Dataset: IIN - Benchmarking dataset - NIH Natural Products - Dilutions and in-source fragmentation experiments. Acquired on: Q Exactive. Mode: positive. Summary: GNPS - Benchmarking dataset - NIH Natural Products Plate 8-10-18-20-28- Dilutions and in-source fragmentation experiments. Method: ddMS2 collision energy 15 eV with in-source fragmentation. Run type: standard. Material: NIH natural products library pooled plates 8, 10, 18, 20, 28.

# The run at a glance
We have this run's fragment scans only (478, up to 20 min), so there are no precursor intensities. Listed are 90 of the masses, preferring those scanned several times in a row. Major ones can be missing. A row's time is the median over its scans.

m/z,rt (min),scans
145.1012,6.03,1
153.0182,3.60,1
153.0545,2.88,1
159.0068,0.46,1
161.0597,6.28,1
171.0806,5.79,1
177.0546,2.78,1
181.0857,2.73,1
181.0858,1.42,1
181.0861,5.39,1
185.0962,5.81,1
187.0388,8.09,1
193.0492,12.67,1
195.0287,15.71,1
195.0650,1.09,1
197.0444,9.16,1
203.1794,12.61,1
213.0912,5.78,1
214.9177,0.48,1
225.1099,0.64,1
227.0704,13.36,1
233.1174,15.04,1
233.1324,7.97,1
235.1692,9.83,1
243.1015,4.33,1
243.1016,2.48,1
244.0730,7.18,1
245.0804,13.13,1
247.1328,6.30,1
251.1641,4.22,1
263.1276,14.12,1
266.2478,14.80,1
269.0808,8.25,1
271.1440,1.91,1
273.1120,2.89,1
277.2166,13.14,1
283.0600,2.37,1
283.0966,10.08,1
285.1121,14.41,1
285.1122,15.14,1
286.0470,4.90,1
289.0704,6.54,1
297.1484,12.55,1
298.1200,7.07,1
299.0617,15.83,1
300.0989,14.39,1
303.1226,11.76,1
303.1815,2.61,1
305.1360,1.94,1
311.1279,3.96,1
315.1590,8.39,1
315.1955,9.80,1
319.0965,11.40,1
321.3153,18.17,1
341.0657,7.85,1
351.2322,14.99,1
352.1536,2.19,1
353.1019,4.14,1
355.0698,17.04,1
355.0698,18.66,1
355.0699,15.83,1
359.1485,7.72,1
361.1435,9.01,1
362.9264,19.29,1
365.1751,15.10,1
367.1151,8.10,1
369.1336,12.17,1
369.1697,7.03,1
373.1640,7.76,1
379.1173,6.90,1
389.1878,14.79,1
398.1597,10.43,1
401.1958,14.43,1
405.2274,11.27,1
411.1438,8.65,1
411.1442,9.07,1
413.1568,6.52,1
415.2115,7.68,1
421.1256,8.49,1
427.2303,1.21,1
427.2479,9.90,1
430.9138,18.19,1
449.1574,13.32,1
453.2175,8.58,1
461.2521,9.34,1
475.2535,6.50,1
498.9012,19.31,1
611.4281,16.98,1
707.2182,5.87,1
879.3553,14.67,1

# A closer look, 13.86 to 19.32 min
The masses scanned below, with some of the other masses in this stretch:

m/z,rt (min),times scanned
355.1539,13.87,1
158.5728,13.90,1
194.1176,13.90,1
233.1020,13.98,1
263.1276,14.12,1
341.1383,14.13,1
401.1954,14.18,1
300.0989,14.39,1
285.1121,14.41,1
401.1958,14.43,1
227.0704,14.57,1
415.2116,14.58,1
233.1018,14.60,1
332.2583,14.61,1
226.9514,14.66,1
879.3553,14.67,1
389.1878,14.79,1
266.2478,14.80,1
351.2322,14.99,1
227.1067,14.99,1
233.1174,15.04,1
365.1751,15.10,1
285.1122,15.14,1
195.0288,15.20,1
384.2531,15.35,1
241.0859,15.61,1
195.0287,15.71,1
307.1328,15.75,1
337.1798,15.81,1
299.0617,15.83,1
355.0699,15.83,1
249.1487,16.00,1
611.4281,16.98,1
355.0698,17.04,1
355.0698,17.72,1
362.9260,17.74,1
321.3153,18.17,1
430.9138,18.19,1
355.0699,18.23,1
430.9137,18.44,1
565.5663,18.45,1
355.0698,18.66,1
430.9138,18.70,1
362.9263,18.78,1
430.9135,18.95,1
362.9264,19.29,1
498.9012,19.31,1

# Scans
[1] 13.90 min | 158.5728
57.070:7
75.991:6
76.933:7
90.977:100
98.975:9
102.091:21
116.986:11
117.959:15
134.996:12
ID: Reads as inorganic or metal-containing ion. Estimated probability 0.80.

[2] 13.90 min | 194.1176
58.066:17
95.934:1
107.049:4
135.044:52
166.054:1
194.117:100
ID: [M]+ of C11H16NO2; best candidate, uncertain: (4-carboxyphenyl)methyl-trimethylazanium, C[N+](C)(C)Cc1ccc(C(=O)O)cc1. Estimated probability 0.58.
Possible structures for C11H16NO2 [M]+ (probability):
  58% (4-carboxyphenyl)methyl-trimethylazanium, C[N+](C)(C)Cc1ccc(C(=O)O)cc1
  6% (3-carboxyphenyl)methyl-trimethylazanium, C[N+](C)(C)Cc1cccc(C(=O)O)c1
  36% other
Peak formulas, by exact mass:
  194.117: precursor
  135.044: C8H7O2+ (C3H9N lost)
  107.049: C7H7O+ (C4H9NO lost)
  58.066: C3H8N+

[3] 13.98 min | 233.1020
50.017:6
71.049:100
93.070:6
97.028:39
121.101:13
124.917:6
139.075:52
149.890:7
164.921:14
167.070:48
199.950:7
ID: Tentative composition C10H17O6+. The call may need more than this one scan. Estimated probability 0.75.
Peak formulas, by exact mass:
  167.070: C9H11O3+
  139.075: C8H11O2+ (C2H6O4 lost)
  121.101: C9H13+
  97.028: C5H5O2+
  93.070: C7H9+
  71.049: C4H7O+

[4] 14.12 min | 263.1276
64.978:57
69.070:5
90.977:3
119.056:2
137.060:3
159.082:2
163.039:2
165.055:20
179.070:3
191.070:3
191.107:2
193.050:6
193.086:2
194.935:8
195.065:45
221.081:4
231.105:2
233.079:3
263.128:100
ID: Composition C15H19O4+; not identified further. Estimated probability 1.00.
Possible structures for C15H18O4 [M+H]+ (probability):
  15% 3-Deoxyzinnolide, COc1c(C)c(OCC=C(C)C)cc2c1COC2=O
  85% other
Peak formulas, by exact mass:
  263.128: precursor
  221.081: C12H13O4+ (C3H6 lost)
  195.065: C10H11O4+ (C5H8 lost)
  193.050: C10H9O4+ (C5H10 lost)
  191.107: C12H15O2+ (C3H4O2 lost)
  191.070: C11H11O3+ (C4H8O lost)
  179.070: C10H11O3+ (C5H8O lost)
  165.055: C9H9O3+ (C6H10O lost)
  163.039: C9H7O3+
  137.060: C8H9O2+
  69.070: C5H9+

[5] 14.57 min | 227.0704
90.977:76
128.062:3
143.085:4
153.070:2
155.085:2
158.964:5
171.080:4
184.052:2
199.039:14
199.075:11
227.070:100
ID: Composition C14H11O3+; not identified further.

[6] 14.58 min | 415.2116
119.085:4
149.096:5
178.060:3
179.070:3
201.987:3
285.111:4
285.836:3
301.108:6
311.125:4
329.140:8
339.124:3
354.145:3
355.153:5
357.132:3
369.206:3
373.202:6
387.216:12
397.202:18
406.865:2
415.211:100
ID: Composition C24H31O6+; not identified further.

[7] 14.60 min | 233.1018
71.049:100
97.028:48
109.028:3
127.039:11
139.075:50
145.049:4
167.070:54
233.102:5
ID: Tentative composition C10H17O6+. The call may need more than this one scan. Estimated probability 0.84.
Possible structures for C10H18O7 [M+H-H2O]+ (probability):
  5% CC(C)C(=O)OC1C(CO)OC(O)C(O)C1O
  3% CCCC(=O)OC(C(O)C=O)C(O)C(O)CO
  3% CC(C)C(=O)OCC(O)C(O)C(O)C(O)C=O
  3% CC(C)C(=O)OC1C(O)C(O)OC(CO)C1O (in silico)
  86% other
Peak formulas, by exact mass:
  233.102: precursor
  167.070: C9H11O3+
  139.075: C8H11O2+ (C2H6O4 lost)
  127.039: C6H7O3+
  97.028: C5H5O2+
  71.049: C4H7O+

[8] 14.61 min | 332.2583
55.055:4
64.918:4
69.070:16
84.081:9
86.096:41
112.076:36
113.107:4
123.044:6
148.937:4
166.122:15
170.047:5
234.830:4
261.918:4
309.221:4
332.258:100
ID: A weak lead: FA 16:4;O amide of piperidine, C21H33NO2, [M+H]+. Estimated probability 0.51.
Peak formulas, by exact mass:
  332.258: precursor
  166.122: C10H16NO+
  123.044: C7H7O2+
  112.076: C6H10NO+
  86.096: C5H12N+
  84.081: C5H10N+
  69.070: C5H9+
  55.055: C4H7+

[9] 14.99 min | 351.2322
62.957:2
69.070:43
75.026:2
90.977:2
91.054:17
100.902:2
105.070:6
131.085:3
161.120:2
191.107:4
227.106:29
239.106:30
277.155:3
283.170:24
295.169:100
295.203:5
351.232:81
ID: [M+H]+ of C24H30O2; a weak lead is CC(C)=CCc1c(O)cc(CCc2ccccc2)c(CC=C(C)C)c1O or something close to it. Estimated probability 0.64. Class: Stilbenes.
Possible structures for C24H30O2 [M+H]+ (probability):
  24% CC(C)=CCc1c(O)cc(CCc2ccccc2)c(CC=C(C)C)c1O
  76% other
Peak formulas, by exact mass:
  351.232: precursor
  295.169: C20H23O2+ (C4H8 lost)
  283.170: C19H23O2+ (C5H8 lost)
  239.106: C16H15O2+
  227.106: C15H15O2+
  105.070: C8H9+
  91.054: C7H7+
  69.070: C5H9+

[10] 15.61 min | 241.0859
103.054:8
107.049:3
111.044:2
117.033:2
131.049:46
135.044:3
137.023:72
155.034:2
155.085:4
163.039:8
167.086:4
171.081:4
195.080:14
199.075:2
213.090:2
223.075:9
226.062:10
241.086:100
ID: [M+H]+ of C15H12O3; probably 7-Hydroxyflavanone, O=C1CC(c2ccccc2)Oc2cc(O)ccc21 or a near isomer. Estimated probability 0.71. Class: Flavonoids.
Possible structures for C15H12O3 [M+H]+ (probability):
  19% 7-Hydroxyflavanone, O=C1CC(c2ccccc2)Oc2cc(O)ccc21
  12% 6-Hydroxyflavanone, O=C1CC(c2ccccc2)Oc2ccc(O)cc21
  8% 2',4'-Dihydroxychalcone, O=C(C=Cc1ccccc1)c1ccc(O)cc1O
  61% other
Peak formulas, by exact mass:
  241.086: precursor
  226.062: C14H10O3+•
  223.075: C15H11O2+ (H2O lost)
  195.080: C14H11O+ (CH2O2 lost)
  171.081: C12H11O+ (C3H2O2 lost)
  167.086: C13H11+ (C2H2O3 lost)
  163.039: C9H7O3+ (C6H6 lost)
  155.085: C12H11+ (C3H2O3 lost)
  137.023: C7H5O3+
  131.049: C9H7O+
  107.049: C7H7O+
  103.054: C8H7+

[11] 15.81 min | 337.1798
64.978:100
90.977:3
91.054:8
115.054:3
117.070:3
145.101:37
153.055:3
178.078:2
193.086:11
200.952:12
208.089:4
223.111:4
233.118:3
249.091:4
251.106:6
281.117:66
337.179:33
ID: Tentative composition C22H25O3+. Estimated probability 0.85.
Possible structures (probability):
  9% Tephrowatsin A, COc1cc(OC)c2c(c1CC=C(C)C)OC(c1ccccc1)CC2O as [M+H-H2O]+
  4% Tephrowatsin B, COc1cc(OC)c(CC=C(C)C)c2c1C=CC(c1ccccc1)O2 as [M+H]+
  87% other
Peak formulas, by exact mass:
  337.179: precursor
  281.117: C18H17O3+ (C4H8 lost)
  251.106: C17H15O2+ (C5H10O lost)
  249.091: C17H13O2+ (C5H12O lost)
  193.086: C11H13O3+
  145.101: C11H13+
  91.054: C7H7+

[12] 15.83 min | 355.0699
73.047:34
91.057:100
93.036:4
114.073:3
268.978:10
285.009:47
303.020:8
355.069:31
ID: Reads as siloxane background ion. Estimated probability 0.95.

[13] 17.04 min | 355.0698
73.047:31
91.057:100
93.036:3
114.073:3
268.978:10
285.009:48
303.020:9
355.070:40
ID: Reads as siloxane background ion. Estimated probability 0.95.

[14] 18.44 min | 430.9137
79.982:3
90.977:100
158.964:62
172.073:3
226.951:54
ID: Reads as salt cluster ion. Estimated probability 0.84.

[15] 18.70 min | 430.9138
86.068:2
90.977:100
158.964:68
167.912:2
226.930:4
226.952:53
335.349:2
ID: Reads as salt cluster ion. Estimated probability 0.84.

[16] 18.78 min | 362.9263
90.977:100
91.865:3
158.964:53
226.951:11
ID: Reads as salt cluster ion. Estimated probability 0.94.

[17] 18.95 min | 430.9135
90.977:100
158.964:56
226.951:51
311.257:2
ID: Reads as salt cluster ion. Estimated probability 0.84.

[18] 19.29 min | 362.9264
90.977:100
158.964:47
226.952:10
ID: Reads as salt cluster ion. Estimated probability 0.94.

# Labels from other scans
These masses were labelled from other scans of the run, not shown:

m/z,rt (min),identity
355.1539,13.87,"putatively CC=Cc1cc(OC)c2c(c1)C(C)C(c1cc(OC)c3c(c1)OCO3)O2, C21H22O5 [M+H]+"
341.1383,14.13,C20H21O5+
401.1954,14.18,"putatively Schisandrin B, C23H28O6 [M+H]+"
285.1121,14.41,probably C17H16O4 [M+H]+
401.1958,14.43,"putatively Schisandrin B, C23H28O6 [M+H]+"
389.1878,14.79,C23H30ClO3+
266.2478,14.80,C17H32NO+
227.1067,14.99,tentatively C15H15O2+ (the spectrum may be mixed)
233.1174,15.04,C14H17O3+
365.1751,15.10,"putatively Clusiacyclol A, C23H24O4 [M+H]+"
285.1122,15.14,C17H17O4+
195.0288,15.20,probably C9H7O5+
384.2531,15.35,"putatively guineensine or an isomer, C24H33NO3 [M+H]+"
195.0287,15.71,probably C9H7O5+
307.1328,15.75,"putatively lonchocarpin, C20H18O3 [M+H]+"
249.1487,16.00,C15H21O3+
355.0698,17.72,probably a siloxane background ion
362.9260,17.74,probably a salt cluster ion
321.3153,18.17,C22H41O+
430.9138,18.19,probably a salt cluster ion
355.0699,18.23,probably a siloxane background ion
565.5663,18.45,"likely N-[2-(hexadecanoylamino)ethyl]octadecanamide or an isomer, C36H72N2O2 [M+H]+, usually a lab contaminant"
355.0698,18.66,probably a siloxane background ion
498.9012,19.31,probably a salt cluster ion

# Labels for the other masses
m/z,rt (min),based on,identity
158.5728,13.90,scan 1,probably an inorganic or metal-containing ion
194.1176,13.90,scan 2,"tentatively (4-carboxyphenyl)methyl-trimethylazanium, C11H16NO2 [M]+, usually a lab contaminant"
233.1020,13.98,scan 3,tentatively C10H17O6+
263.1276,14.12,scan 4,C15H19O4+
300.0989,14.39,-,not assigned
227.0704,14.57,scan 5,probably C14H11O3+
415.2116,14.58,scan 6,probably C24H31O6+
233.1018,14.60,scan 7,tentatively C10H17O6+
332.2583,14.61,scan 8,"tentatively FA 16:4;O amide of piperidine, C21H33NO2 [M+H]+"
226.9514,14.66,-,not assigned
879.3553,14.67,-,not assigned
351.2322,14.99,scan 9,"tentatively CC(C)=CCc1c(O)cc(CCc2ccccc2)c(CC=C(C)C)c1O or an isomer, C24H30O2 [M+H]+"
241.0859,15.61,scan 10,"likely 7-Hydroxyflavanone or an isomer, C15H12O3 [M+H]+"
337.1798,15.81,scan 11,tentatively C22H25O3+
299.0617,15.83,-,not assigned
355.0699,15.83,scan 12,probably a siloxane background ion
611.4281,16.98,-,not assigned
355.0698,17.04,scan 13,probably a siloxane background ion
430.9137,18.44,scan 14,probably a salt cluster ion
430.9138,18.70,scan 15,probably a salt cluster ion
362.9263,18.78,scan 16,probably a salt cluster ion
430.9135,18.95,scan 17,probably a salt cluster ion
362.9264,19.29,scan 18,probably a salt cluster ion